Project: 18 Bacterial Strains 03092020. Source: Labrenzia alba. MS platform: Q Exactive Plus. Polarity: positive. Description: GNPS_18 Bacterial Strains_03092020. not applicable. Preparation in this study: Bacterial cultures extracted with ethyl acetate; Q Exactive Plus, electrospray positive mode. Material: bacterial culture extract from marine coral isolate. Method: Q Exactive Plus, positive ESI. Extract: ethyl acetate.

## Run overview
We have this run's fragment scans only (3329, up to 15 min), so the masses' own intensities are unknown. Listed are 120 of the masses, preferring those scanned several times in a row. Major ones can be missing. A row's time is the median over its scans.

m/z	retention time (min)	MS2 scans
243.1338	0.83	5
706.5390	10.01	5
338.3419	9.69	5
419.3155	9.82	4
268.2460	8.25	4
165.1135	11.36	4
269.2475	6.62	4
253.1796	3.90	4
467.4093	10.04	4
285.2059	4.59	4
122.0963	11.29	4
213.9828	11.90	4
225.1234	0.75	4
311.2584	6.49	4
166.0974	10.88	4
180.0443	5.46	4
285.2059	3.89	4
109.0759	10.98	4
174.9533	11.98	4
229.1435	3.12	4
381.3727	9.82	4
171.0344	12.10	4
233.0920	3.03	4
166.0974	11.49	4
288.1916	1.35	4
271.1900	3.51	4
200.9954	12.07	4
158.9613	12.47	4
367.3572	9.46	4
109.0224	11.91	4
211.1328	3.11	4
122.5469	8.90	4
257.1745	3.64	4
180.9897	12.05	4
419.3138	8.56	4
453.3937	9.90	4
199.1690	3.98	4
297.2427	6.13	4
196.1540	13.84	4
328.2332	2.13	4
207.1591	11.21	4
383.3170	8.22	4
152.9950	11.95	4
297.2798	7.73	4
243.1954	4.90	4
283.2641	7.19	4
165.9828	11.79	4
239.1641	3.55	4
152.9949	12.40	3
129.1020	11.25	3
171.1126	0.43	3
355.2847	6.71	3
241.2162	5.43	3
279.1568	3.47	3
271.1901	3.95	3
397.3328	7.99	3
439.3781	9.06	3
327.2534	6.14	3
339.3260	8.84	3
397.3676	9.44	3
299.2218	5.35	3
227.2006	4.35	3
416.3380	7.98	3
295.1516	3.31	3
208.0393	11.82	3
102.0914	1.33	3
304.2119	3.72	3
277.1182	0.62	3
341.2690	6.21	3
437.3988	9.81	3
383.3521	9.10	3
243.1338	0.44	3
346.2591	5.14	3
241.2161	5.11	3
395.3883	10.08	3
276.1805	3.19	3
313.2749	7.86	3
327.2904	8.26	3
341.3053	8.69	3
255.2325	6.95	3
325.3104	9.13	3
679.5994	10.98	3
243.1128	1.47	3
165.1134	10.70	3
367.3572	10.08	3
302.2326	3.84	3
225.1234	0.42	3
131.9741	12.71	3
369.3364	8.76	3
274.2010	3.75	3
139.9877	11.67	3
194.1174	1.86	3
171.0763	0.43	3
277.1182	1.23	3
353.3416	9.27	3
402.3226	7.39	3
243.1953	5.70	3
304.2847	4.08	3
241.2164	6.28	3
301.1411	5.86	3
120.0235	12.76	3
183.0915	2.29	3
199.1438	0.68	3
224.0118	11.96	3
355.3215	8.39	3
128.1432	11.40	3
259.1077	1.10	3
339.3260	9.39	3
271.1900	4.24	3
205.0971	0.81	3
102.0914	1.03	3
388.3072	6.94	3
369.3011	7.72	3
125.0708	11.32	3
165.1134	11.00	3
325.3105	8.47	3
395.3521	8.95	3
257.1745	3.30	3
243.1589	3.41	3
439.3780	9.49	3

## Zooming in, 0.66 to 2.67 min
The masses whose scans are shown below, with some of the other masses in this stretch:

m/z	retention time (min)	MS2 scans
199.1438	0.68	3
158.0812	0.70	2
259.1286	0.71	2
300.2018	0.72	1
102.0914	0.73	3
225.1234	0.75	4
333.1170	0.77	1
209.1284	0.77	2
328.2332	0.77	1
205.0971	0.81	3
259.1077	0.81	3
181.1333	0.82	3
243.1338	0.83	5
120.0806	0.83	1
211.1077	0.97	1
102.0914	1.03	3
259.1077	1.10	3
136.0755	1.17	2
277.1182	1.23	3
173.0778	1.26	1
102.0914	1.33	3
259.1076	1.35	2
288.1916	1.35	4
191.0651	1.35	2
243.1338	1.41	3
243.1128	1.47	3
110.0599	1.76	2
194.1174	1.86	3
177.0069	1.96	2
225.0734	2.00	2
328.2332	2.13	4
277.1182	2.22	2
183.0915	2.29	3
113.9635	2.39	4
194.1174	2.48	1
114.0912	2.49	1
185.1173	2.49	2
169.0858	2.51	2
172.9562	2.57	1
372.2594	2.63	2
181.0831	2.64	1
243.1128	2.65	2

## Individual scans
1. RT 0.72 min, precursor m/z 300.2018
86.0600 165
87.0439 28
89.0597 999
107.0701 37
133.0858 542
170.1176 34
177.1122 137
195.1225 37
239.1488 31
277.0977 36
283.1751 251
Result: Hexaethylene glycol, OCCOCCOCCOCCOCCOCCO; C12H26O7, [M+NH4]+. No standard was run. Confidence 0.93. Class: Organooxygen compounds.
Fragment ions: m/z 89.0597 C4H9O2+ from *CCOCCO; m/z 133.0858 C6H13O3+ from *CCOCCOCCO; m/z 283.1751 C12H27O7+ (NH3 lost)
Structure candidates for C12H26O7 [M+NH4]+, most likely first: Hexaethylene glycol, OCCOCCOCCOCCOCCOCCO: 0.93; not listed: 0.07

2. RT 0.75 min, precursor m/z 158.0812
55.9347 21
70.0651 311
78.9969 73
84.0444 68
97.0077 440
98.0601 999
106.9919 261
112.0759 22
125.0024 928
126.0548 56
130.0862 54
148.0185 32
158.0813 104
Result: The ion is C7H12NO3+. Much of the strong signal is not assigned to this ion.

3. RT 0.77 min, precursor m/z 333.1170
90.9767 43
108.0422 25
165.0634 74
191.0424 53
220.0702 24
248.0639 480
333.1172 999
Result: C13H18N4NaO5+; most likely C13H18N4O5 as [M+Na]+. No structure assigned. This ion alone may not settle the call. Confidence 0.73.
Fragment ions: m/z 108.0422 C4H7NNaO+; m/z 165.0634 C6H10N2NaO2+; m/z 191.0424 C7H8N2NaO3+; m/z 220.0702 C8H11N3NaO3+; m/z 248.0639 C9H11N3NaO4+ (C4H7NO lost); m/z 333.1172 C13H18N4NaO5+ (precursor)

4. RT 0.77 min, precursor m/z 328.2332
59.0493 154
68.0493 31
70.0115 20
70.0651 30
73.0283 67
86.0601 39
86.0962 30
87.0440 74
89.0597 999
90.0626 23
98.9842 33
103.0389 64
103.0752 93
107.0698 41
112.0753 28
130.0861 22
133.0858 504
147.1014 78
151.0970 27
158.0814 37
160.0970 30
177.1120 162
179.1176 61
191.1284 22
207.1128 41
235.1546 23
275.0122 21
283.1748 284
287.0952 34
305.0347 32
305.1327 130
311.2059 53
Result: C14H34NO7+; most likely C14H30O7 as [M+NH4]+. No structure assigned. Confidence 0.84. Class: Organooxygen compounds.
Fragment ions: m/z 59.0493 C3H7O+; m/z 73.0283 C3H5O2+; m/z 87.0440 C4H7O2+; m/z 89.0597 C4H9O2+; m/z 103.0389 C4H7O3+; m/z 103.0752 C5H11O2+; m/z 107.0698 C4H11O3+; m/z 133.0858 C6H13O3+; m/z 147.1014 C7H15O3+; m/z 177.1120 C8H17O4+; m/z 283.1748 C12H27O7+ (C2H7N lost); m/z 311.2059 C14H31O7+ (NH3 lost)
Structure candidates for C14H30O7 [M+NH4]+, most likely first: CCOCCOCCOCCOCCOCCOCCO: 0.38; CCC(O)COCCOCCOCCOCCOCCO: 0.04; not listed: 0.58

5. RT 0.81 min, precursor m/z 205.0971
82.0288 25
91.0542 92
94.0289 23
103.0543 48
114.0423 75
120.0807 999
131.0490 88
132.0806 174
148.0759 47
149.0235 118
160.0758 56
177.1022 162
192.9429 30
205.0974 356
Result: The ion is C11H13N2O2+. Confidence 1.00. Class: Carboxylic acids and derivatives.
Fragment ions: m/z 91.0542 C7H7+; m/z 103.0543 C8H7+; m/z 120.0807 C8H10N+ (C3H3NO2 lost); m/z 131.0490 C9H7O+ (C2H6N2O lost); m/z 132.0806 C9H10N+ (C2H3NO2 lost); m/z 148.0759 C9H10NO+ (C2H3NO lost); m/z 160.0758 C10H10NO+ (CH3NO lost); m/z 177.1022 C10H13N2O+ (CO lost); m/z 205.0974 C11H13N2O2+ (precursor)

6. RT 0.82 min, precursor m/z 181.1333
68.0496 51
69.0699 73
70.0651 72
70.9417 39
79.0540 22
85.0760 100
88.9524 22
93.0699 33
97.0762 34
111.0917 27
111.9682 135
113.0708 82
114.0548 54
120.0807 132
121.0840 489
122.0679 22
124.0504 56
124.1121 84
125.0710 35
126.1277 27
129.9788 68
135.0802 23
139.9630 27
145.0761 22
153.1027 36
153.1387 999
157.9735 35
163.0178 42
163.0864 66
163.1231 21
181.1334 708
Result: Best ion formula, uncertain: C10H17N2O+. Confidence 0.59.
Fragment ions: m/z 68.0496 C4H6N+; m/z 69.0699 C5H9+; m/z 70.0651 C4H8N+; m/z 85.0760 C4H9N2+ (C6H8O lost); m/z 113.0708 C5H9N2O+ (C5H8 lost); m/z 120.0807 C8H10N+ (C2H7NO lost); m/z 124.1121 C8H14N+ (C2H3NO lost); m/z 153.1387 C9H17N2+ (CO lost); m/z 181.1334 C10H17N2O+ (precursor)

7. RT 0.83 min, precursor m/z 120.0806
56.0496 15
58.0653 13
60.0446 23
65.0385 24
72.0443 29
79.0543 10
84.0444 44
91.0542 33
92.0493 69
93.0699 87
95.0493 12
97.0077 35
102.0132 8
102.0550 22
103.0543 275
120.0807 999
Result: The ion is C8H10N+. Confidence 1.00.
Fragment ions: m/z 56.0496 C3H6N+ (C5H4 lost); m/z 65.0385 C5H5+ (C3H5N lost); m/z 91.0542 C7H7+ (CH3N lost); m/z 92.0493 C6H6N+ (C2H4 lost); m/z 93.0699 C7H9+ (HCN lost); m/z 103.0543 C8H7+ (NH3 lost); m/z 120.0807 C8H10N+ (precursor)

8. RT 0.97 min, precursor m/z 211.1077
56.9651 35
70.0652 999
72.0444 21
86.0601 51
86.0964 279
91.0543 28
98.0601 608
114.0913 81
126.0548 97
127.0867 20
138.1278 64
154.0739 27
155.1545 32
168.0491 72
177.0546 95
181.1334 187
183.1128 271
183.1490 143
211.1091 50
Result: C10H15N2O3+; most likely C10H14N2O3 as [M+H]+. No structure assigned. Confidence 0.70. Class: Carboxylic acids and derivatives.
Fragment ions: m/z 70.0652 C4H8N+; m/z 86.0601 C4H8NO+; m/z 86.0964 C5H12N+; m/z 98.0601 C5H8NO+; m/z 114.0913 C6H12NO+ (C4H3NO2 lost); m/z 126.0548 C6H8NO2+ (C4H7NO lost); m/z 183.1128 C9H15N2O2+ (CO lost); m/z 211.1091 C10H15N2O3+ (precursor)

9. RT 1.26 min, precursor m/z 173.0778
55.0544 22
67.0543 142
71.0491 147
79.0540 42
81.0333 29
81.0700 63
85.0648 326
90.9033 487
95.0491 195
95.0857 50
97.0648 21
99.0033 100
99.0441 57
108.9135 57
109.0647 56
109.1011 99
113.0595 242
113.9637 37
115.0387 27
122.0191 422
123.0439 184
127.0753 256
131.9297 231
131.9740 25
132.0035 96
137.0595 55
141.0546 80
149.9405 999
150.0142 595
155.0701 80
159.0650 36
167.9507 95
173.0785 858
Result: Best ion formula, uncertain: C6H14NaO4+. This spectrum alone may not be enough to confirm it. Much of the strong signal is not assigned to this ion.

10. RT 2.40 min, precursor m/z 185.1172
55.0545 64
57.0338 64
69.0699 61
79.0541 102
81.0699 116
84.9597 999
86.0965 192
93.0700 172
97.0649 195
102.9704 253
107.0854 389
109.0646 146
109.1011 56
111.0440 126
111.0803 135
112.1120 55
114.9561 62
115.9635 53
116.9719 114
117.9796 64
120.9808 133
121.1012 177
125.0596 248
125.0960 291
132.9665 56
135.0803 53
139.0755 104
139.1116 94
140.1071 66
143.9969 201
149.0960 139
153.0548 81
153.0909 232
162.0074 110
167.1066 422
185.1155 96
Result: Mass differences fit H2O to 167.1066, CH4O to 153.0909, 2 H2O to 149.0960, C2H4O2 to 125.0960. Fragments with one fitting formula: 140.1071 C8H14NO+, 139.1116 C9H15O+, 125.0960 C8H13O+, 125.0596 C7H9O2+, 112.1120 C7H14N+, 111.0440 C6H7O2+, 109.1011 C8H13+, 109.0646 C7H9O+, 107.0854 C8H11+, 97.0649 C6H9O+, 93.0700 C7H9+, 81.0699 C6H9+, 79.0541 C6H7+, 69.0699 C5H9+, 57.0338 C3H5O+, 55.0545 C4H7+. No formula scored well. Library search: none.

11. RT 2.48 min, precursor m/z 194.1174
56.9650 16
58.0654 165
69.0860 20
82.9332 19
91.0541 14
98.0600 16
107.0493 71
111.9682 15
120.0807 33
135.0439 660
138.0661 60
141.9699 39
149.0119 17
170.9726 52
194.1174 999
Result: Tentatively (4-carboxyphenyl)methyl-trimethylazanium, C[N+](C)(C)Cc1ccc(C(=O)O)cc1 or a related isomer (C11H16NO2, [M]+). Confidence 0.52.
Fragment ions: m/z 58.0654 C3H8N+; m/z 107.0493 C7H7O+ (C4H9NO lost); m/z 120.0807 C8H10N+ (C3H6O2 lost); m/z 135.0439 C8H7O2+ (C3H9N lost); m/z 194.1174 C11H16NO2+ (precursor)
Structure candidates for C11H16NO2 [M]+, most likely first: (4-carboxyphenyl)methyl-trimethylazanium, C[N+](C)(C)Cc1ccc(C(=O)O)cc1: 0.34; (3-carboxyphenyl)methyl-trimethylazanium, C[N+](C)(C)Cc1cccc(C(=O)O)c1: 0.06; not listed: 0.60

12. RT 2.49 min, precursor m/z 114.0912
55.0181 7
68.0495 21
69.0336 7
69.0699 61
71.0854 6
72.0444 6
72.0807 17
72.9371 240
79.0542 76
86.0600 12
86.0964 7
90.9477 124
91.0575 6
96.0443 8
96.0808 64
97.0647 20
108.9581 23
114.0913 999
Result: The ion is C6H12NO+. Possibly formed in the source.

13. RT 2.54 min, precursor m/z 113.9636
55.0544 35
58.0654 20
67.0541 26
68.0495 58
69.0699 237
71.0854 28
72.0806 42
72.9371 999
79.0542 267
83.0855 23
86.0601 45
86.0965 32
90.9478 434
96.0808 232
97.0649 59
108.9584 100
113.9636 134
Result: Reads as iron adduct ion (FeC2H4NO+). Confidence 0.97.

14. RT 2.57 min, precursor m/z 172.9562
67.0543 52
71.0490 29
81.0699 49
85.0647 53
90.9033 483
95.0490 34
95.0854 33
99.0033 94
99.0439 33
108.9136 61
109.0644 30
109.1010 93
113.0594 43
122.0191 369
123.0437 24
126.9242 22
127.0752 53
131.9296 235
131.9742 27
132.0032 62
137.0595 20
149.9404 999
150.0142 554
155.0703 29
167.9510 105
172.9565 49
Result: Reads as iron adduct ion (FeC4H6N2Cl+). Confidence 0.88.

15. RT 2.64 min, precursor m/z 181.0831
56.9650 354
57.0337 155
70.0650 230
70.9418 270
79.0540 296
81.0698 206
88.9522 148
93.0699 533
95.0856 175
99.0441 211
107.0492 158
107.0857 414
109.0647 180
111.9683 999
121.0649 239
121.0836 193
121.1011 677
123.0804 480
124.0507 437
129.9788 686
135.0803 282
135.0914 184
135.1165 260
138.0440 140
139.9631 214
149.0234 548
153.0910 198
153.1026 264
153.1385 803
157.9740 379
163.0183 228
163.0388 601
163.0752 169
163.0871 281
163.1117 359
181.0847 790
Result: Fragments with one fitting formula: 135.0914 C8H11N2+, 124.0507 C5H6N3O+, 109.0647 C7H9O+, 107.0492 C7H7O+, 99.0441 C5H7O2+, 95.0856 C7H11+, 81.0698 C6H9+, 70.0650 C4H8N+, 57.0337 C3H5O+. Often a marker: 70.0650 (proline immonium); isomers are possible. No formula scored well. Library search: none.

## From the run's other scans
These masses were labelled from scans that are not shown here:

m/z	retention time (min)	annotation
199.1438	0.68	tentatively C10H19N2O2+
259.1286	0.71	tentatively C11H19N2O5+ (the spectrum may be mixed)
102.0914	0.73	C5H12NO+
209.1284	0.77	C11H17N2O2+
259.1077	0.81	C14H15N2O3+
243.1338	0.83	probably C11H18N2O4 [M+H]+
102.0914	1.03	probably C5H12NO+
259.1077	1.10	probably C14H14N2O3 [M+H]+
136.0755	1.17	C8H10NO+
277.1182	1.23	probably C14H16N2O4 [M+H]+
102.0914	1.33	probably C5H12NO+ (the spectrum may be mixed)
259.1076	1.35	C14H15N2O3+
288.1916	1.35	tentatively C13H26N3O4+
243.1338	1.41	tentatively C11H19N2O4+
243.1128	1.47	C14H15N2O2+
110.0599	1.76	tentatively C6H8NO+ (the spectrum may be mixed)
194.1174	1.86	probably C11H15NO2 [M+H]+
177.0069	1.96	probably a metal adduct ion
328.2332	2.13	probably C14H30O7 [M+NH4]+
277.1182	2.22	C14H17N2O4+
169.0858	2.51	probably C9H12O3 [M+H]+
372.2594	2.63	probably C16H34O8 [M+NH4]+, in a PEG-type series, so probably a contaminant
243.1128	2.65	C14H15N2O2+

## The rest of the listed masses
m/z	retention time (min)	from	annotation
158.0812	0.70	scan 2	probably C7H12NO3+ (the spectrum may be mixed)
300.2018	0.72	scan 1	Hexaethylene glycol, C12H26O7 [M+NH4]+, usually a lab contaminant
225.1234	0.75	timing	probably [M+H-H2O]+ of the molecule that gives 243.1338 (C11H18N2O4)
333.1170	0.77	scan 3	probably C13H18N4O5 [M+Na]+
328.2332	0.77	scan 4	probably C14H30O7 [M+NH4]+
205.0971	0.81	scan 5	C11H13N2O2+
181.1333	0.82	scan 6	tentatively C10H17N2O+
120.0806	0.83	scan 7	C8H10N+
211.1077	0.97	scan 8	probably C10H14N2O3 [M+H]+
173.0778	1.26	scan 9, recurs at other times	tentatively C6H14NaO4+ (the spectrum may be mixed) (perhaps background, or a peak's tail)
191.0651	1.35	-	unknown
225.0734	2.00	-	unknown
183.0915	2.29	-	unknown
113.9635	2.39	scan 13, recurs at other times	probably an iron adduct ion (perhaps background, or a peak's tail)
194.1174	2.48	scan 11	tentatively (4-carboxyphenyl)methyl-trimethylazanium or an isomer, C11H16NO2 [M]+, usually a lab contaminant
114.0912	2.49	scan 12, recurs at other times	probably C6H12NO+ (perhaps background, or a peak's tail)
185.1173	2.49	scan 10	unknown
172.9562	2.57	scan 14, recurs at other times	probably an iron adduct ion (perhaps background, or a peak's tail)
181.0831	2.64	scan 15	unknown

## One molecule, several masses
- At 0.83 min, 2 masses probably come from one molecule, C11H18N2O4: 243.1338 [M+H]+ and 225.1234 [M+H-H2O]+.